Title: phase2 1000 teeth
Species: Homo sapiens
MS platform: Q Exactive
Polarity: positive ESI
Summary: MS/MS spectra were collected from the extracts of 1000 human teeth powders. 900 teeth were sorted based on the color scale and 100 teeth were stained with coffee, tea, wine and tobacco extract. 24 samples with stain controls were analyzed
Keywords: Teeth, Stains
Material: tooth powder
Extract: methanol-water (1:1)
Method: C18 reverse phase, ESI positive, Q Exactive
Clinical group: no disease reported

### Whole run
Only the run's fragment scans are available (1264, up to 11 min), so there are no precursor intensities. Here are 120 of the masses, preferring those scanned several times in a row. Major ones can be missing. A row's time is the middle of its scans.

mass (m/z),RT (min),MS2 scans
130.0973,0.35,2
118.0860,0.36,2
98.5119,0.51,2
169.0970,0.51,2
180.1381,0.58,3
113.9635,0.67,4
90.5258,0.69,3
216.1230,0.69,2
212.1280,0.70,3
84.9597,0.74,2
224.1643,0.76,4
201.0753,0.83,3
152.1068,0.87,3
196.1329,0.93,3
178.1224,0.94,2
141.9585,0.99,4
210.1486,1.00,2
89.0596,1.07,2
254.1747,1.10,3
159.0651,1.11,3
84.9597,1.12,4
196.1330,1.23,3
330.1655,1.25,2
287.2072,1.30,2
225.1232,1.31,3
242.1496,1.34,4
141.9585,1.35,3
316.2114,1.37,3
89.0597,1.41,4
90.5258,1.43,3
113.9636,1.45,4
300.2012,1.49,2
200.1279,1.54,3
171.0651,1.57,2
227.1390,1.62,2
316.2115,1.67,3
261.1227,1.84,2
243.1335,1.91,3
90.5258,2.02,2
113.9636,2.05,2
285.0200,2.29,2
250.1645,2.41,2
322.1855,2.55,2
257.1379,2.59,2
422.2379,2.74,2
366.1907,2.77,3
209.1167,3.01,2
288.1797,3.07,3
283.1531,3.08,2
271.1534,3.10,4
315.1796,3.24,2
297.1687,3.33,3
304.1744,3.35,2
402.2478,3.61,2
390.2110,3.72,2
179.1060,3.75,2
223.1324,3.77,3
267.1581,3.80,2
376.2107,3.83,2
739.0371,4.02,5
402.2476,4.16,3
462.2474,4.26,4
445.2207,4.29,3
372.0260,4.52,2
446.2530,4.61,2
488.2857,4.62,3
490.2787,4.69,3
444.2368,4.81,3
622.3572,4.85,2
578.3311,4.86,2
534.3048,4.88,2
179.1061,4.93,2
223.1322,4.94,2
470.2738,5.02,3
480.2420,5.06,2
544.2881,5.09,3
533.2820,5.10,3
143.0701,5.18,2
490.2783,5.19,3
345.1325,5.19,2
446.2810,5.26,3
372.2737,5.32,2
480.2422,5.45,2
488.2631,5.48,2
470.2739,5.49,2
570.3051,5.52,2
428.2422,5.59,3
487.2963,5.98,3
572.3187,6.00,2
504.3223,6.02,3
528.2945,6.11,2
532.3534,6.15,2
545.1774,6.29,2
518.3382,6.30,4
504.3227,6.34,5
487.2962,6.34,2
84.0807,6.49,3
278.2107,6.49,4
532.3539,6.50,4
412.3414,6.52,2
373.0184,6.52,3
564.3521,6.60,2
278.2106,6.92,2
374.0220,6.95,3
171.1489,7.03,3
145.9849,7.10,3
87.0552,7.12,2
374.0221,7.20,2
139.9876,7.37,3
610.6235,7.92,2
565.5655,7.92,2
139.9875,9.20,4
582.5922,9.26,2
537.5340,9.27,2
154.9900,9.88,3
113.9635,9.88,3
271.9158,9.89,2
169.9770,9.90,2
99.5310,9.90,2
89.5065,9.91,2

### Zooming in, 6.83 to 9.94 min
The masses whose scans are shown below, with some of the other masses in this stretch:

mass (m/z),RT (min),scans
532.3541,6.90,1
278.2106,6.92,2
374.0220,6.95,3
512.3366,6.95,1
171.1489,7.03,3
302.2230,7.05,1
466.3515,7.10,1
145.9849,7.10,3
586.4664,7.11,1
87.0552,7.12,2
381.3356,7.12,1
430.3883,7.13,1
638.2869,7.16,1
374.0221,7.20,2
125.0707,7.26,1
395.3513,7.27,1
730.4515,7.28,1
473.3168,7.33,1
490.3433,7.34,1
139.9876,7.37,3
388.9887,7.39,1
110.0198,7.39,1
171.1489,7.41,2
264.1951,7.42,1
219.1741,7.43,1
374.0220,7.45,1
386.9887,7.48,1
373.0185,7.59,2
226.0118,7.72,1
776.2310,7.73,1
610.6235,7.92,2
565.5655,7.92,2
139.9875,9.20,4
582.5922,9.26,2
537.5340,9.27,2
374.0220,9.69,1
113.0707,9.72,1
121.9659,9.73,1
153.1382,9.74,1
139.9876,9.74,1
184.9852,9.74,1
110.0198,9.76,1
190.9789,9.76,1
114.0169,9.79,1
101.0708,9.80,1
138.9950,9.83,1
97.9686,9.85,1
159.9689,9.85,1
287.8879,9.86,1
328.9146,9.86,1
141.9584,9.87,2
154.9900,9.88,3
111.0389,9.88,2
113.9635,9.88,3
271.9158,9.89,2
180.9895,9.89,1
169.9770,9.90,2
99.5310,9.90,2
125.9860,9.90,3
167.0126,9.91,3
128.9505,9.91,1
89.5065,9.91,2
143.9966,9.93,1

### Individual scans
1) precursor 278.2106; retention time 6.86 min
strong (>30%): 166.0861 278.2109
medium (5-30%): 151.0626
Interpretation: [M+H]+ of C17H27NO2: 2-Ethylhexyl 4-(dimethylamino)benzoate, CCCCC(CC)COC(=O)c1ccc(N(C)C)cc1. (p = 0.93).
Chance of each structure for C17H27NO2 [M+H]+:
  2-Ethylhexyl 4-(dimethylamino)benzoate, CCCCC(CC)COC(=O)c1ccc(N(C)C)cc1: 0.93
  none of these: 0.07
Peak formulas, by exact mass:
  278.2109 = C17H28NO2+ precursor
  166.0861 = C9H12NO2+ from *OC(=O)c1ccc(N(C)C)cc1
  151.0626 = C8H9NO2+•

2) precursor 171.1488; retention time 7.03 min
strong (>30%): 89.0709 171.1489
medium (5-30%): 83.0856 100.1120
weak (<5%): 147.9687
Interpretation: C9H19N2O+; most likely C9H18N2O as [M+H]+. No structure assigned. (p = 0.98).
Chance of each structure for C9H18N2O [M+H]+:
  1-Cyclohexyl-3-ethylurea, CCNC(=O)NC1CCCCC1: 0.24
  2-amino-N-cyclohexylpropanamide, CC(N)C(=O)NC1CCCCC1: 0.07
  none of these: 0.69
Peak formulas, by exact mass:
  171.1489 = C9H19N2O+ precursor
  100.1120 = C6H14N+ loss of C3H5NO
  89.0709 = C3H9N2O+ loss of C6H10
  83.0856 = C6H11+ loss of C3H8N2O

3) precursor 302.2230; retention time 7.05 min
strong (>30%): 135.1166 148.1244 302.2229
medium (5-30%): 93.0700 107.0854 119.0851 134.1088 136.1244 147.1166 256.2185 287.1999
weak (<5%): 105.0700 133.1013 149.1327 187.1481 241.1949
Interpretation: By mass alone: 147.1166 C11H15+, 135.1166 C10H15+, 119.0851 C9H11+, 107.0854 C8H11+, 93.0700 C7H9+. Candidate ion formulas, none certain: C16H33NO2P+, score 0.28; C18H28N3O+, score 0.10.

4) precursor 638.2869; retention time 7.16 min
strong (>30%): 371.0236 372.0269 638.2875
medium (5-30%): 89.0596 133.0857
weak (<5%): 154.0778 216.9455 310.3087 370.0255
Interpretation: By mass alone: 133.0857 C6H13O3+, 89.0596 C4H9O2+.

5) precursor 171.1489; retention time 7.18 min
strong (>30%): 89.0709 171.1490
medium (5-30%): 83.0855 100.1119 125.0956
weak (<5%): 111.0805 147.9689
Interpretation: C9H19N2O+; most likely C9H18N2O as [M+H]+. No structure assigned. (p = 0.98).
Chance of each structure for C9H18N2O [M+H]+:
  1-Cyclohexyl-3-ethylurea, CCNC(=O)NC1CCCCC1: 0.24
  2-amino-N-cyclohexylpropanamide, CC(N)C(=O)NC1CCCCC1: 0.07
  none of these: 0.69
Peak formulas, by exact mass:
  171.1490 = C9H19N2O+ precursor
  125.0956 = C8H13O+ loss of CH6N2
  100.1119 = C6H14N+ loss of C3H5NO
  89.0709 = C3H9N2O+ loss of C6H10
  83.0855 = C6H11+ loss of C3H8N2O

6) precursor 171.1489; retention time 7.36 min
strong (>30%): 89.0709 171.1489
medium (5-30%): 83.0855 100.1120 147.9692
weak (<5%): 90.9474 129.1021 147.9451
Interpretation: C9H19N2O+; most likely C9H18N2O as [M+H]+. No structure assigned. (p = 0.98).
Chance of each structure for C9H18N2O [M+H]+:
  1-Cyclohexyl-3-ethylurea, CCNC(=O)NC1CCCCC1: 0.24
  2-amino-N-cyclohexylpropanamide, CC(N)C(=O)NC1CCCCC1: 0.07
  none of these: 0.69
Peak formulas, by exact mass:
  171.1489 = C9H19N2O+ precursor
  100.1120 = C6H14N+ loss of C3H5NO
  89.0709 = C3H9N2O+ loss of C6H10
  83.0855 = C6H11+ loss of C3H8N2O

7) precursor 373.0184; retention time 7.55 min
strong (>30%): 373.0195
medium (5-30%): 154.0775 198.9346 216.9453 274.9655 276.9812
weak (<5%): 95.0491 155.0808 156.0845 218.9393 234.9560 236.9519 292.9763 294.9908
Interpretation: Reads as inorganic or metal-containing ion. (p = 0.80)

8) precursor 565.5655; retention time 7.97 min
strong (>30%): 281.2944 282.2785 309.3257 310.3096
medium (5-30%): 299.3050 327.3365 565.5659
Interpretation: Composition C36H73N2O2+; not identified further. (p = 1.00).
Peak formulas, by exact mass:
  565.5659 = C36H73N2O2+ precursor
  327.3365 = C20H43N2O+
  310.3096 = C20H40NO+
  309.3257 = C20H41N2+
  299.3050 = C18H39N2O+
  282.2785 = C18H36NO+
  281.2944 = C18H37N2+

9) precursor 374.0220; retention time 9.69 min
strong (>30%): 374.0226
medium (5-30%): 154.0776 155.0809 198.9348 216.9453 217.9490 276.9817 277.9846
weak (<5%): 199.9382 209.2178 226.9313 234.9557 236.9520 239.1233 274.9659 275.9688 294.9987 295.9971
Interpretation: Reads as inorganic or metal-containing ion. (p = 0.80)

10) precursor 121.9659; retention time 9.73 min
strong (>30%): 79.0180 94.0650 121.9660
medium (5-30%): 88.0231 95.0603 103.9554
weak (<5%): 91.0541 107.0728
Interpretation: Precursor loses H2O to 103.9554.

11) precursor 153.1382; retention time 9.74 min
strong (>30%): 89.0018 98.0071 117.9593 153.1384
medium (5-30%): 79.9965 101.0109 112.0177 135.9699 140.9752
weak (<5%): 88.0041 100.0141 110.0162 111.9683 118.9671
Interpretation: Best ion formula, uncertain: C9H17N2+. Another ion of the same compound would help confirm this. Some main peaks are unassigned, so the spectrum may be mixed.

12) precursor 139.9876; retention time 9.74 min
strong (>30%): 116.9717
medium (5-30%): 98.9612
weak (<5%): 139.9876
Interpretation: Reads as inorganic or metal-containing ion. A better scan would help confirm this. (p = 0.78)

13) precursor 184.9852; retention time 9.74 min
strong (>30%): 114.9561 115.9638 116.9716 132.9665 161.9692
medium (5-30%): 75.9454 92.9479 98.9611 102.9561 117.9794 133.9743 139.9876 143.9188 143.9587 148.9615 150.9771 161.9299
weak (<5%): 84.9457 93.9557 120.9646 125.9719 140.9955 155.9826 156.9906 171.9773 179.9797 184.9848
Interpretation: Reads as inorganic or metal-containing ion. (p = 0.80)

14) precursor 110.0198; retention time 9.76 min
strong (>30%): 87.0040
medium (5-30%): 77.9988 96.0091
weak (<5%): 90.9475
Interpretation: Reads as inorganic or metal-containing ion. A better scan would help confirm this. (p = 0.90)

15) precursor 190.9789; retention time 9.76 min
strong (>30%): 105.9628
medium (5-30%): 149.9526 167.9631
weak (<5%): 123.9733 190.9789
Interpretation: Reads as inorganic or metal-containing ion. (p = 0.80)

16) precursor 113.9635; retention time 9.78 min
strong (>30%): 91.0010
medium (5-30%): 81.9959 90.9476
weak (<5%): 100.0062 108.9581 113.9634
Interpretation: Reads as inorganic or metal-containing ion. A better scan would help confirm this. (p = 0.78)

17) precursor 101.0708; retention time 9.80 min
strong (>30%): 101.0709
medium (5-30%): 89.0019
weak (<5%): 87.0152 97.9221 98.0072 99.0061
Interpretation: Best ion formula, uncertain: C4H9N2O+. A better scan would help confirm this.

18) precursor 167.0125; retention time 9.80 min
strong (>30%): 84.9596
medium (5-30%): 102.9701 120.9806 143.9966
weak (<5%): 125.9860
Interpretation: Reads as inorganic or metal-containing ion. (p = 0.80)

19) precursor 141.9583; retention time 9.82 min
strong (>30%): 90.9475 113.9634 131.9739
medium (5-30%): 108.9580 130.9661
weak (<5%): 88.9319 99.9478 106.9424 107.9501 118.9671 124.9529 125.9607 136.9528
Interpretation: Reads as inorganic or metal-containing ion. (p = 0.80)

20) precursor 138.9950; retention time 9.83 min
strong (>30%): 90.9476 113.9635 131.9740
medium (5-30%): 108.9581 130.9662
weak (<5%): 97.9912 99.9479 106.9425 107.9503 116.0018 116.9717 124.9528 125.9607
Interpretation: Reads as inorganic or metal-containing ion. (p = 0.80)

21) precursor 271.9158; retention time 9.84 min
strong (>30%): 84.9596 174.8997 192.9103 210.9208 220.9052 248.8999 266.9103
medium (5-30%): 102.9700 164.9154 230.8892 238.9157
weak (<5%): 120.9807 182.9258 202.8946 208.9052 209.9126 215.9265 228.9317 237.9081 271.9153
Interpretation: Reads as inorganic or metal-containing ion. (p = 0.80)

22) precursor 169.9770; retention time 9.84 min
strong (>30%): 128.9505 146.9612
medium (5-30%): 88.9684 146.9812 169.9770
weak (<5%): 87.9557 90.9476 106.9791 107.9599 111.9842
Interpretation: Reads as inorganic or metal-containing ion. (p = 0.80)

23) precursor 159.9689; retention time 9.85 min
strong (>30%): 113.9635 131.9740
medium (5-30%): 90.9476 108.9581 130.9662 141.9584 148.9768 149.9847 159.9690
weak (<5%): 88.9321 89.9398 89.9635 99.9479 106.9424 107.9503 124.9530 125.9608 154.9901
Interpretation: Reads as inorganic or metal-containing ion. (p = 0.80)

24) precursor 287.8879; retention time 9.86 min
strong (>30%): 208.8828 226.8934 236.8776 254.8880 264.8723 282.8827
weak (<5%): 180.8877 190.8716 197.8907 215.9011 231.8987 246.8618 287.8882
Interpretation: Reads as inorganic or metal-containing ion. (p = 0.80)

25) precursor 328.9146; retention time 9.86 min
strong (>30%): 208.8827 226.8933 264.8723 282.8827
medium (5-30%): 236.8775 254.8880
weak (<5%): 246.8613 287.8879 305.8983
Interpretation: Reads as inorganic or metal-containing ion. (p = 0.80)

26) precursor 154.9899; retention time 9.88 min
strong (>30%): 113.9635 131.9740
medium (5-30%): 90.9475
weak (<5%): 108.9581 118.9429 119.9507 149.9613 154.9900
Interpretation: Reads as inorganic or metal-containing ion. (p = 0.80)

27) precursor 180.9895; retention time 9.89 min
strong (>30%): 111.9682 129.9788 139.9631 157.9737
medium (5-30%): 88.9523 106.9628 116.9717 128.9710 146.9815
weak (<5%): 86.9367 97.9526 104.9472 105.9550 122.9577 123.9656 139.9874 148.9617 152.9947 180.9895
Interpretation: Reads as inorganic or metal-containing ion. (p = 0.80)

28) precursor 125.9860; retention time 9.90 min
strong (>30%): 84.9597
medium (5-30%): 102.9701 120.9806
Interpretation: Reads as calcium adduct ion (CaC3H4NO2+). (p = 0.65)

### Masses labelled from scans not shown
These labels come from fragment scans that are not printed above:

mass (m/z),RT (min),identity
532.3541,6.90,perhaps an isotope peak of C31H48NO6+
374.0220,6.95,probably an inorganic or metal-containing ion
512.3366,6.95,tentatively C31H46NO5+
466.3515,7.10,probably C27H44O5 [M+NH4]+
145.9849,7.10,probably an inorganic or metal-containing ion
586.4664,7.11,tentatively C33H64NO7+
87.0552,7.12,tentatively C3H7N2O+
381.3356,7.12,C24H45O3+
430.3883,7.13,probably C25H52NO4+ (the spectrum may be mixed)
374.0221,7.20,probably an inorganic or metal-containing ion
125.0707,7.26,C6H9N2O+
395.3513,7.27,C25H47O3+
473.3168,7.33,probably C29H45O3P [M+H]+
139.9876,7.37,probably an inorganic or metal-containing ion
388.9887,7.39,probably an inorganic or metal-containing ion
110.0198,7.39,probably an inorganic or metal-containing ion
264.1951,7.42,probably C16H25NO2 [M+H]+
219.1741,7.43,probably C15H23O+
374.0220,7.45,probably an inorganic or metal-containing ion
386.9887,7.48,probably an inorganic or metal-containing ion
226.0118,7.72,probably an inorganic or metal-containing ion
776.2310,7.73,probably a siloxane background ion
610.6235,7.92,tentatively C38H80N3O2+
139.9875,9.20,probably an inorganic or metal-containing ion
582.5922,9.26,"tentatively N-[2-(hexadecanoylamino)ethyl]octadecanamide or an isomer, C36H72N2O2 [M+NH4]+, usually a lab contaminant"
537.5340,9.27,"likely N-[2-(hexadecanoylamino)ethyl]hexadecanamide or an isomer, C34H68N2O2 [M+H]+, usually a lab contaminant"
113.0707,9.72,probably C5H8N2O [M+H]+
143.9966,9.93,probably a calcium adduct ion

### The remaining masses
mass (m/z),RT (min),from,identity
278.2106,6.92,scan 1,"2-Ethylhexyl 4-(dimethylamino)benzoate, C17H27NO2 [M+H]+"
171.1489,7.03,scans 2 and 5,probably C9H18N2O [M+H]+
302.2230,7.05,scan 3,not assigned
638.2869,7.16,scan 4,not assigned
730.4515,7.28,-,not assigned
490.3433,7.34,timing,probably [M+NH4]+ of the molecule that gives 473.3168 (C29H45O3P)
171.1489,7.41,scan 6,probably C9H18N2O [M+H]+
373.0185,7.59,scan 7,probably an inorganic or metal-containing ion
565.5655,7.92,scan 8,C36H73N2O2+
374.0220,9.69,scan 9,probably an inorganic or metal-containing ion
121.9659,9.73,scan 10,not assigned
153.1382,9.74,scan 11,tentatively C9H17N2+ (the spectrum may be mixed)
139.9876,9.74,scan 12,probably an inorganic or metal-containing ion
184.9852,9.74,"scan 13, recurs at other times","probably an inorganic or metal-containing ion (perhaps background, or a peak's tail)"
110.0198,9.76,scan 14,probably an inorganic or metal-containing ion
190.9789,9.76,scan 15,probably an inorganic or metal-containing ion
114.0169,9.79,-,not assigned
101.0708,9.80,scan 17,tentatively C4H9N2O+
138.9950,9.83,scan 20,probably an inorganic or metal-containing ion
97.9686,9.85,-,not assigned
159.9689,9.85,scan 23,probably an inorganic or metal-containing ion
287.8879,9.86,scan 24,probably an inorganic or metal-containing ion
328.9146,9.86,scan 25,probably an inorganic or metal-containing ion
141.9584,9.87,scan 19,probably an inorganic or metal-containing ion
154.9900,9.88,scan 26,probably an inorganic or metal-containing ion
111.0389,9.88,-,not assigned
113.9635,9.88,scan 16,probably an inorganic or metal-containing ion
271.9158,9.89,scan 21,probably an inorganic or metal-containing ion
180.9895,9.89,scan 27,probably an inorganic or metal-containing ion
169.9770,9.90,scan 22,probably an inorganic or metal-containing ion
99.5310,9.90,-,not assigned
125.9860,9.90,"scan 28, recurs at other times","probably a calcium adduct ion (perhaps background, or a peak's tail)"
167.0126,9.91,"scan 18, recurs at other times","probably an inorganic or metal-containing ion (perhaps background, or a peak's tail)"
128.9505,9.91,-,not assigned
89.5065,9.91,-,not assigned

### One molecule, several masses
- At 7.33 min, 2 masses probably come from one molecule, C29H45O3P: 473.3168 [M+H]+ and 490.3433 [M+NH4]+.